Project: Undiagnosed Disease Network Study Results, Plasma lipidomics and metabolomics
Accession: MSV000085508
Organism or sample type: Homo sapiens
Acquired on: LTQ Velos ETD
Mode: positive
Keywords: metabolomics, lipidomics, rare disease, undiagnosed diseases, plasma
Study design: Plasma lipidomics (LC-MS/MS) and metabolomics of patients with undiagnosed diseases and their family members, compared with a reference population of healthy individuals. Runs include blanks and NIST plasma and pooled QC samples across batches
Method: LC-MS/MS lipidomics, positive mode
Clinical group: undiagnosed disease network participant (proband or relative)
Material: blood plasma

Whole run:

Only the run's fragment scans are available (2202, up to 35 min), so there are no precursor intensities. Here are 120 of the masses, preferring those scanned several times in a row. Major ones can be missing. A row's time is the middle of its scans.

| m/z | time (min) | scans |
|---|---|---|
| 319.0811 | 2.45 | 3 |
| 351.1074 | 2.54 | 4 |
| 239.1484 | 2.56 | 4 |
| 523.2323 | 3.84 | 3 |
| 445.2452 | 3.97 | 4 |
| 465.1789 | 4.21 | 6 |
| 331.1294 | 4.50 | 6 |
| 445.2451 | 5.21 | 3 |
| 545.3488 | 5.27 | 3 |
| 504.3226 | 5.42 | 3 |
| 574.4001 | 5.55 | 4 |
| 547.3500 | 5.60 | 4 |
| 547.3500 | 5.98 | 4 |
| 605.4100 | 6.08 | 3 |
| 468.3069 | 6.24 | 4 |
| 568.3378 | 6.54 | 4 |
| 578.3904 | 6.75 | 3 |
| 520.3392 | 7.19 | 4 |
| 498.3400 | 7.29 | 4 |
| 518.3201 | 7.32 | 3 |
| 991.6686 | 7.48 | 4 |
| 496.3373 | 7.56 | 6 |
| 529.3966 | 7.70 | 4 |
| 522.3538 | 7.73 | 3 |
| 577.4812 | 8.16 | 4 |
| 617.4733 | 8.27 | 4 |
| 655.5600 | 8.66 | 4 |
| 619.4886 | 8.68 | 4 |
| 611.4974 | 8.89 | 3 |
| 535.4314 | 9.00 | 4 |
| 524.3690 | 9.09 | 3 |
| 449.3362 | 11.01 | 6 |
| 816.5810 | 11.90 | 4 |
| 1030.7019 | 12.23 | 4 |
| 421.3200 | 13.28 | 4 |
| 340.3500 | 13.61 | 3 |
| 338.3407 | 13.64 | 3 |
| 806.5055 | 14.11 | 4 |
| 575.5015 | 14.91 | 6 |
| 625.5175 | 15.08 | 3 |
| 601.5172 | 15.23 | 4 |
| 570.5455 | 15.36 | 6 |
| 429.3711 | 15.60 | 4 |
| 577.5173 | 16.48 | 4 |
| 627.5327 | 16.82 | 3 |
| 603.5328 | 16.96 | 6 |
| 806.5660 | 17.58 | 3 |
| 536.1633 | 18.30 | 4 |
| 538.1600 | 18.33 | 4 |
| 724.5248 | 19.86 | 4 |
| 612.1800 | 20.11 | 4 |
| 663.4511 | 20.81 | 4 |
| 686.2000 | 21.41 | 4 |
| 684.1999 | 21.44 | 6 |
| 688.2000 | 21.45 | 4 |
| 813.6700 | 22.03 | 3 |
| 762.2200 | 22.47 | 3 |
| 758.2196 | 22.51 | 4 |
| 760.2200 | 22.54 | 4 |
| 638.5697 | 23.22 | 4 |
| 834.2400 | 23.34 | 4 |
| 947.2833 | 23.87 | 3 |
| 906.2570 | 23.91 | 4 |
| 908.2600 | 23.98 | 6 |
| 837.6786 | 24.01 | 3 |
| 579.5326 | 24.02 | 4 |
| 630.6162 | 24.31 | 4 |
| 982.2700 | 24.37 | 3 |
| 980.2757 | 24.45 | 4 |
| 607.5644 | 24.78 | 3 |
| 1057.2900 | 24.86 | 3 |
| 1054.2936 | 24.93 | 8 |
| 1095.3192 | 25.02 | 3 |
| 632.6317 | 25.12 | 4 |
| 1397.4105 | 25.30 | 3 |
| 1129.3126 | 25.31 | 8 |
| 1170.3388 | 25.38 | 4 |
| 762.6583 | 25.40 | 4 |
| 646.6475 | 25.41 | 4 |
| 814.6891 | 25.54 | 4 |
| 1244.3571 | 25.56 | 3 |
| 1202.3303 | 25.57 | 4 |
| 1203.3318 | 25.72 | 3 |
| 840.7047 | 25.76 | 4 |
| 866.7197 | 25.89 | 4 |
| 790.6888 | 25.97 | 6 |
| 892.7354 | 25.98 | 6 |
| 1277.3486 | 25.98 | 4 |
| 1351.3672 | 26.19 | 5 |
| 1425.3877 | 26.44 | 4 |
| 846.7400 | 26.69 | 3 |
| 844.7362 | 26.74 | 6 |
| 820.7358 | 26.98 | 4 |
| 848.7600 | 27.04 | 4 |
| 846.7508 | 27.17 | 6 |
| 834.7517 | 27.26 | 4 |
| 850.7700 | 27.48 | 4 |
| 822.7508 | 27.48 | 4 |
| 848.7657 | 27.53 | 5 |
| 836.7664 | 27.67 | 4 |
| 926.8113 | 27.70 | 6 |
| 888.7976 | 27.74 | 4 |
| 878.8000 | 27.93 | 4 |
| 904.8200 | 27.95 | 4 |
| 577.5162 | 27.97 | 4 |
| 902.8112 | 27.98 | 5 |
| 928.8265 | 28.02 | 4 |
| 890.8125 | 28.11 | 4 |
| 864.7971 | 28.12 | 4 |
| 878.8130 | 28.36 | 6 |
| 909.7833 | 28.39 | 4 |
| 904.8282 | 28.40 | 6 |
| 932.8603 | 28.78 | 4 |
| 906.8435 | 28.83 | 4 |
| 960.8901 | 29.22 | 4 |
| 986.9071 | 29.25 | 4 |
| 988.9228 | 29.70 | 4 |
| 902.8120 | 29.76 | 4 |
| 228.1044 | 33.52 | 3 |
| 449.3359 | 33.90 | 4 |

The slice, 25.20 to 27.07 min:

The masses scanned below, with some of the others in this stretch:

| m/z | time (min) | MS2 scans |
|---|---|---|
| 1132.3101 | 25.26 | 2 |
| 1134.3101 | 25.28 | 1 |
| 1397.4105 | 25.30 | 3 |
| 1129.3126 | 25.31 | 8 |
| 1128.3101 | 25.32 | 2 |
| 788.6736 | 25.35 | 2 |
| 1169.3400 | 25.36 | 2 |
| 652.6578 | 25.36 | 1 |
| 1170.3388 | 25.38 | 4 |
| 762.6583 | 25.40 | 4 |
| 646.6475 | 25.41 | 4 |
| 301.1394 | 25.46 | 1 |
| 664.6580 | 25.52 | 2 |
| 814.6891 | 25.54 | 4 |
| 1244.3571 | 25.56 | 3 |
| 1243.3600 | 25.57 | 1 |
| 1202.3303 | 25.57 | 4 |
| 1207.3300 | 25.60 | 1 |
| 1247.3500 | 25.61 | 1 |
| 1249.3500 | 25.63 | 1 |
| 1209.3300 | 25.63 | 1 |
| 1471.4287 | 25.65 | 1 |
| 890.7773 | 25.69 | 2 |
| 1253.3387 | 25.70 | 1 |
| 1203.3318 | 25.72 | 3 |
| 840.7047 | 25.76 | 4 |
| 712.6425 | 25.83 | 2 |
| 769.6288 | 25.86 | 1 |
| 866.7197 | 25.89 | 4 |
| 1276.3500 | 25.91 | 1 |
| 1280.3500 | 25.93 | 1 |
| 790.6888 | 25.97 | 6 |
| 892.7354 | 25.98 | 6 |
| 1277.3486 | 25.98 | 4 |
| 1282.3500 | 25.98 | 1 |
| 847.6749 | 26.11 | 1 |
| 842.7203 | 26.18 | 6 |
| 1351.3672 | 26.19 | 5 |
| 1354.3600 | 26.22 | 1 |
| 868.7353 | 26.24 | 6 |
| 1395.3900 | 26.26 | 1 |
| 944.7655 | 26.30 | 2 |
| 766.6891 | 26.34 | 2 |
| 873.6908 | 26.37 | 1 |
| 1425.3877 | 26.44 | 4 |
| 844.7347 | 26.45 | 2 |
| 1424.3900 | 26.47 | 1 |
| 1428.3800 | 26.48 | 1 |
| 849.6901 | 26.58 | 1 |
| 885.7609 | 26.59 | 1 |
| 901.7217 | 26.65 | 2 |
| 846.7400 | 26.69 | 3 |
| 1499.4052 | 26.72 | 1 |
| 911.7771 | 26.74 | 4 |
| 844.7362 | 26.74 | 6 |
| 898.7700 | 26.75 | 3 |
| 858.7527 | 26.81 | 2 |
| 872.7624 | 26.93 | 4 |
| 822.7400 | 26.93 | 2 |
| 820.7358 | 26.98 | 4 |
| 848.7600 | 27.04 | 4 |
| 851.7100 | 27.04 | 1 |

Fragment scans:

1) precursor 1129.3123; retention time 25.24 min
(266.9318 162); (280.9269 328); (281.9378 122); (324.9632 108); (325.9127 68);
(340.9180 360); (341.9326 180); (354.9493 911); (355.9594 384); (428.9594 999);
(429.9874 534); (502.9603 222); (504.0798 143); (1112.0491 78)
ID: Reads as siloxane background ion. This scan alone may not settle the call. (p = 0.93)

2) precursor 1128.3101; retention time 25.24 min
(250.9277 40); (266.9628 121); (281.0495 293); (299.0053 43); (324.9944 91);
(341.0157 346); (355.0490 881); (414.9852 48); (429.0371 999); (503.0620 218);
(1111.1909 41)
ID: Reads as siloxane background ion. This scan alone may not settle the call. (p = 0.93)

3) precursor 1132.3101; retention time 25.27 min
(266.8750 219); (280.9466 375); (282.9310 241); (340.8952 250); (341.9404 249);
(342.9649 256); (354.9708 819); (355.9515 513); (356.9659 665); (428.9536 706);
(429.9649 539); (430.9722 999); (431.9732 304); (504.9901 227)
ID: Reads as siloxane background ion. This scan alone may not settle the call. (p = 0.93)

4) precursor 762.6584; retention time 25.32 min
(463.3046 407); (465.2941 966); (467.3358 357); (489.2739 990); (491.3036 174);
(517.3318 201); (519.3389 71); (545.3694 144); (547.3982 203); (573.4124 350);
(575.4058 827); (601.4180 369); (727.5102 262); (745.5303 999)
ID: The ion is C47H88NO6+. This scan alone may not settle the call. Some main peaks are unassigned, so the spectrum may be mixed.

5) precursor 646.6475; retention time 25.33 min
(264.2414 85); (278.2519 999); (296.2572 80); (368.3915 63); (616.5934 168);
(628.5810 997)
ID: The ion is C43H84NO2+. This scan alone may not settle the call. Some main peaks are unassigned, so the spectrum may be mixed.

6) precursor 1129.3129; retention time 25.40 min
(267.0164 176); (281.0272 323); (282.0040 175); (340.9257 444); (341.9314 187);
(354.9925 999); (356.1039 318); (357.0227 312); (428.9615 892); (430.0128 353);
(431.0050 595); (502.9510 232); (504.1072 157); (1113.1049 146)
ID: Reads as siloxane background ion. This scan alone may not settle the call. (p = 0.93)

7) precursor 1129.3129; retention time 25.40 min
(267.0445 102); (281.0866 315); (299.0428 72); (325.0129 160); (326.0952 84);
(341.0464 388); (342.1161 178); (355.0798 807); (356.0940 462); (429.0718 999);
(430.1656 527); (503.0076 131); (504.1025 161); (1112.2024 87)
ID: Reads as siloxane background ion. This scan alone may not settle the call. (p = 0.93)

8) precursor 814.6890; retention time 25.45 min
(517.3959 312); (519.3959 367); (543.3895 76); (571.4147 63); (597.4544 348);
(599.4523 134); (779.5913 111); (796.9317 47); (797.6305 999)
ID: The ion is C51H92NO6+. This scan alone may not settle the call. Some main peaks are unassigned, so the spectrum may be mixed.

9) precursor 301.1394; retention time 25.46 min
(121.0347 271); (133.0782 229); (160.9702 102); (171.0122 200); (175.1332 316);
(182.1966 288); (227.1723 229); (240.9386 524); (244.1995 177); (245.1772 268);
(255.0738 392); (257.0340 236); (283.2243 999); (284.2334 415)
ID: Best ion formula, uncertain: C16H22NaO4+. This scan alone may not settle the call.

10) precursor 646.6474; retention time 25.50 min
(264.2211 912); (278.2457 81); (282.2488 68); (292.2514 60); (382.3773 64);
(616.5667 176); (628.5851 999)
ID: Best ion formula, uncertain: C43H84NO2+. This scan alone may not settle the call. Some main peaks are unassigned, so the spectrum may be mixed.

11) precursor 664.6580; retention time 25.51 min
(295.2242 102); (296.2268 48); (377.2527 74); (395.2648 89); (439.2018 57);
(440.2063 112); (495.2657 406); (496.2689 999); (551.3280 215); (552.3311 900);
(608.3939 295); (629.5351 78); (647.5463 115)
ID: Best ion formula, uncertain: C43H86NO3+. Some main peaks are unassigned, so the spectrum may be mixed.

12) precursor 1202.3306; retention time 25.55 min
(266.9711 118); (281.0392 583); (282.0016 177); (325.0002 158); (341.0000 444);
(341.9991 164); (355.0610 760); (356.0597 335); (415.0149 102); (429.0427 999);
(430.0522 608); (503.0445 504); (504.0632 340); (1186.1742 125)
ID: Reads as siloxane background ion. This scan alone may not settle the call. (p = 0.93)

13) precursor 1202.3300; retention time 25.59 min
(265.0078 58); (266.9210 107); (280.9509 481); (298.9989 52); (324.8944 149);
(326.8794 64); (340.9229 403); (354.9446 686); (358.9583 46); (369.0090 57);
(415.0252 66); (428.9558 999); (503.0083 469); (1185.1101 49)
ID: Reads as siloxane background ion. This scan alone may not settle the call. (p = 0.93)

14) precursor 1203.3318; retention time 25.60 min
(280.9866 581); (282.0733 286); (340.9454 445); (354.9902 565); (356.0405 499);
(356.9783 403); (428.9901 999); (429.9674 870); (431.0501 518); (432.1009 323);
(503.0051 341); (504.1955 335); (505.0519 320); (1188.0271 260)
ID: Reads as siloxane background ion. This scan alone may not settle the call. (p = 0.93)

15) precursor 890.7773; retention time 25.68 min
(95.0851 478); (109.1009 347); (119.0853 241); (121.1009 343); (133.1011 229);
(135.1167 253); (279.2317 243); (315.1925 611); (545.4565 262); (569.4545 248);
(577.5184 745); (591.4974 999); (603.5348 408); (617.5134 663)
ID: Assigned product ions: 591.4974 C37H67O5+, 577.5184 C37H69O4+. Best ion formula, uncertain: C55H104NO7+.

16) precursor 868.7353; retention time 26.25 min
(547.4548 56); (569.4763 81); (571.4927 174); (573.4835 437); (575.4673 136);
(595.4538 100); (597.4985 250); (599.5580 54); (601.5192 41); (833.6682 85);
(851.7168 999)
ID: Fragments: 601.5192 C39H69O4+, 599.5580 C37H75O5+, 575.4673 C36H63O5+, 573.4835 C37H65O4+, 571.4927 C34H67O6+, 569.4763 C34H65O6+. The ion is C55H98NO6+.

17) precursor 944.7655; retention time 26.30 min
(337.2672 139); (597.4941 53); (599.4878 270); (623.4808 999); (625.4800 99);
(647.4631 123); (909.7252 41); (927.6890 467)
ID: Fragment formulas: 647.4631 C42H63O5+, 625.4800 C40H65O5+. Best ion formula, uncertain: C61H102NO6+. Some main peaks are unassigned, so the spectrum may be mixed.

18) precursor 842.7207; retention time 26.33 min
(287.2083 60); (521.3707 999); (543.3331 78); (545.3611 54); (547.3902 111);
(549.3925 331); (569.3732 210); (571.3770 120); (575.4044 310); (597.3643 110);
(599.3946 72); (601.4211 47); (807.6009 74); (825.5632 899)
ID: Best ion formula, uncertain: C53H96NO6+. This scan alone may not settle the call. Some main peaks are unassigned, so the spectrum may be mixed.

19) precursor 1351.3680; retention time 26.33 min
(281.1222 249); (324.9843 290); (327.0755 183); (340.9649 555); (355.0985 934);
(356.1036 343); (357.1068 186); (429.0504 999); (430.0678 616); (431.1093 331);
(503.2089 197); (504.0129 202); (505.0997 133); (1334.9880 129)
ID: Reads as siloxane background ion. This scan alone may not settle the call. (p = 0.93)

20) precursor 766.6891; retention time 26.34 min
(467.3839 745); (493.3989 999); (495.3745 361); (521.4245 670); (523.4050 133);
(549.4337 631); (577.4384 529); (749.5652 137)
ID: The ion is C47H92NO6+. This scan alone may not settle the call. Some main peaks are unassigned, so the spectrum may be mixed.

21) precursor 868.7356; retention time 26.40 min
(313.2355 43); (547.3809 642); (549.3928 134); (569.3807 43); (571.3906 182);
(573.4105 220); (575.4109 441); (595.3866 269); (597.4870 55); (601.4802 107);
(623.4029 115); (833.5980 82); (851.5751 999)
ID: Assigned ions: 601.4802 C38H65O5+, 597.4870 C39H65O4+, 313.2355 C18H33O4+. Best ion formula, uncertain: C55H98NO6+. Some main peaks are unassigned, so the spectrum may be mixed.

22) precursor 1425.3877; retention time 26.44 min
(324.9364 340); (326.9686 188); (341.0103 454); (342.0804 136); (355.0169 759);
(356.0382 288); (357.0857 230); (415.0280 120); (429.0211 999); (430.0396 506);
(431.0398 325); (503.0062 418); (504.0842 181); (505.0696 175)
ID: Reads as siloxane background ion. This scan alone may not settle the call. (p = 0.93)

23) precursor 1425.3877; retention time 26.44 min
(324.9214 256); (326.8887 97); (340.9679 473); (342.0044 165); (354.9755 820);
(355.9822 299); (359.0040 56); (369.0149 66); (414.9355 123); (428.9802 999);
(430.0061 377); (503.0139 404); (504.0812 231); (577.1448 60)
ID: Reads as siloxane background ion. This scan alone may not settle the call. (p = 0.93)

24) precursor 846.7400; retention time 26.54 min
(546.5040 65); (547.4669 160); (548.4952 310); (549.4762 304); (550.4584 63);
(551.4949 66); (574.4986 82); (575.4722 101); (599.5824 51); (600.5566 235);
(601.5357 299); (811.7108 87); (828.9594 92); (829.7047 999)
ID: Best ion formula, uncertain: C53H98NO6+. What was isolated is the M+2 isotope of that ion.

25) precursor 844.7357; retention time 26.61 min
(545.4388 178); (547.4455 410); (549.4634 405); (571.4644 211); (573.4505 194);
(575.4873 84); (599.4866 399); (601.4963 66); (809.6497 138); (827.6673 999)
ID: The ion is C53H98NO6+. This scan alone may not settle the call. Some main peaks are unassigned, so the spectrum may be mixed.

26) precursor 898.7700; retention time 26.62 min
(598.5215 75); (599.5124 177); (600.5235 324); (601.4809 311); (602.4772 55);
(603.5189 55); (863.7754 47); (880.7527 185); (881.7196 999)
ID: Best ion formula, uncertain: C57H102NO6+. What was isolated is the M+2 isotope of that ion.

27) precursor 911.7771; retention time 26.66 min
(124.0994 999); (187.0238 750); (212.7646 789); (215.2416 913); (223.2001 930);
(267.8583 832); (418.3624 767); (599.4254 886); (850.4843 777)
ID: Best ion formula, uncertain: C57H103N2O6+. Another ion of the same compound would help confirm this.

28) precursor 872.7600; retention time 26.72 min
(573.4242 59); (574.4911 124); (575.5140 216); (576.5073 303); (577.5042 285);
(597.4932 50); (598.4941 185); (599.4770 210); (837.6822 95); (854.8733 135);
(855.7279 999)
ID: Best ion formula, uncertain: C55H100NO6+. What was isolated is the M+2 isotope of that ion. (p = 0.59)

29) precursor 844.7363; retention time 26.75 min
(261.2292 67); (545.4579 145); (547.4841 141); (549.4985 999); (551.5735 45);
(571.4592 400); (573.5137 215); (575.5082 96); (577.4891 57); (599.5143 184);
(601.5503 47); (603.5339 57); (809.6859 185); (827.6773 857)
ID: Peaks explained: 603.5339 C39H71O4+, 551.5735 C37H75O2+, 545.4579 C35H61O4+. The ion is C53H98NO6+.

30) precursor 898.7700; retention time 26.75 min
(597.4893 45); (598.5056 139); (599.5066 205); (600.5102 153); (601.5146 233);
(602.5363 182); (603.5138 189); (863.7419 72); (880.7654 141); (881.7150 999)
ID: Neutral losses: H2O to 880.7654. The ion is C57H102NO6+. What was isolated is the M+2 isotope of that ion.

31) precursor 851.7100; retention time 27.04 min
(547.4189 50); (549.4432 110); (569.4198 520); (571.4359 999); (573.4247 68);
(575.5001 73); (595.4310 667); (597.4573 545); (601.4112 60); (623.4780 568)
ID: Likely formula C53H96O6 ([M+Na]+, ion C53H96NaO6+). (p = 0.84) Likely class: Glycerolipids. This scan alone may not settle the call.

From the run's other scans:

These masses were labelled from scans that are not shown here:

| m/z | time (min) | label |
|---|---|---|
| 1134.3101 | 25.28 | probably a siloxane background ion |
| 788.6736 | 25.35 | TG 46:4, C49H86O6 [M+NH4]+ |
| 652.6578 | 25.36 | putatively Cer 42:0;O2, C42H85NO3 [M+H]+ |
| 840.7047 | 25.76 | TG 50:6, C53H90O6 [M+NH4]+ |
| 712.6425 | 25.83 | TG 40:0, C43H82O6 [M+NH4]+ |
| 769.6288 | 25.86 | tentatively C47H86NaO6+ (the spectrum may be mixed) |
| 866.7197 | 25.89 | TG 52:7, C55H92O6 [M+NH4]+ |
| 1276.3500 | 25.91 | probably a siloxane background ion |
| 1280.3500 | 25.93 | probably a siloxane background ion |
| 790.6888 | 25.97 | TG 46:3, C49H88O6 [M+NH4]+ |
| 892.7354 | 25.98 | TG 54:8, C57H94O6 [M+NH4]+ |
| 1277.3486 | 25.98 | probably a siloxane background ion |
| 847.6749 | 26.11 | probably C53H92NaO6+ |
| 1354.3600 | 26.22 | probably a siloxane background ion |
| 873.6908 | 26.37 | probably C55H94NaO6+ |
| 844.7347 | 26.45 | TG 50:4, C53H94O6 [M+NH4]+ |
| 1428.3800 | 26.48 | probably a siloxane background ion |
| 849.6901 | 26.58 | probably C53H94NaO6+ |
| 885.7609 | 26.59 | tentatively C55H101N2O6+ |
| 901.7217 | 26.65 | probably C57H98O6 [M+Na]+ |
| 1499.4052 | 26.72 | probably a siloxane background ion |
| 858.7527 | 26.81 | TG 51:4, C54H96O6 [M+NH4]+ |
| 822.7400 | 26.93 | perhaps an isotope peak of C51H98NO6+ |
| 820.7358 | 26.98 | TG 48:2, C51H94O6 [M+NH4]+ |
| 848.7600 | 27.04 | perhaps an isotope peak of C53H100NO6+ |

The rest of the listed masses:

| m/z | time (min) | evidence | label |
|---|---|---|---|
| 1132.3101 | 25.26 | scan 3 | probably a siloxane background ion |
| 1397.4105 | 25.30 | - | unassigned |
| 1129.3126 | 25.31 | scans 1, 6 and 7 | probably a siloxane background ion |
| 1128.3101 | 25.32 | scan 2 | probably a siloxane background ion |
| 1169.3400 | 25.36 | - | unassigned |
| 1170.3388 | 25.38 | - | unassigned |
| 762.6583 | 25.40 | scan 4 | probably C47H88NO6+ (the spectrum may be mixed) |
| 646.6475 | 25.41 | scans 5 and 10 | probably C43H84NO2+ (the spectrum may be mixed) |
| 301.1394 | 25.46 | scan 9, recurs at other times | tentatively C16H22NaO4+ (perhaps background, or a peak's tail) |
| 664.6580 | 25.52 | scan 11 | tentatively C43H86NO3+ (the spectrum may be mixed) |
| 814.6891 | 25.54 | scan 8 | probably C51H92NO6+ (the spectrum may be mixed) |
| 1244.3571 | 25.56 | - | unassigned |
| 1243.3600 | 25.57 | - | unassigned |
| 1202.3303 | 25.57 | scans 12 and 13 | probably a siloxane background ion |
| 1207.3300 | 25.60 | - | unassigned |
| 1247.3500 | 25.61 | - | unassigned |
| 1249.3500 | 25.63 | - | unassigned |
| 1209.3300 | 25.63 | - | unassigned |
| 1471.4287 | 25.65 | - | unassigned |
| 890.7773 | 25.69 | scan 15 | tentatively C55H104NO7+ |
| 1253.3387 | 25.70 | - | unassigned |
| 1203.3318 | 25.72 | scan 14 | probably a siloxane background ion |
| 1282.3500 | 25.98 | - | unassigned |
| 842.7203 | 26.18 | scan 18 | tentatively C53H96NO6+ (the spectrum may be mixed) |
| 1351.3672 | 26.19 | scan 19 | probably a siloxane background ion |
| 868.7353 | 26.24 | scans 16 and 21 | probably C55H98NO6+ |
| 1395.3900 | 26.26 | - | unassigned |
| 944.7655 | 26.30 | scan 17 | tentatively C61H102NO6+ (the spectrum may be mixed) |
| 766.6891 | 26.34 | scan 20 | probably C47H92NO6+ (the spectrum may be mixed) |
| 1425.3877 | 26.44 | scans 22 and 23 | probably a siloxane background ion |
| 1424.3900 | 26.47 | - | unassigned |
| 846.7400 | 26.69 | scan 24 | perhaps an isotope peak of C53H98NO6+ |
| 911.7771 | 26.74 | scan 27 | tentatively C57H103N2O6+ |
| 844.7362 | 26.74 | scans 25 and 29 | probably C53H98NO6+ (the spectrum may be mixed) |
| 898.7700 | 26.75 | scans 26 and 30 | perhaps an isotope peak of C57H102NO6+ |
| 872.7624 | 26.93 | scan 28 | perhaps an isotope peak of C55H100NO6+ |
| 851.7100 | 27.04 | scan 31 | probably C53H96O6 [M+Na]+ |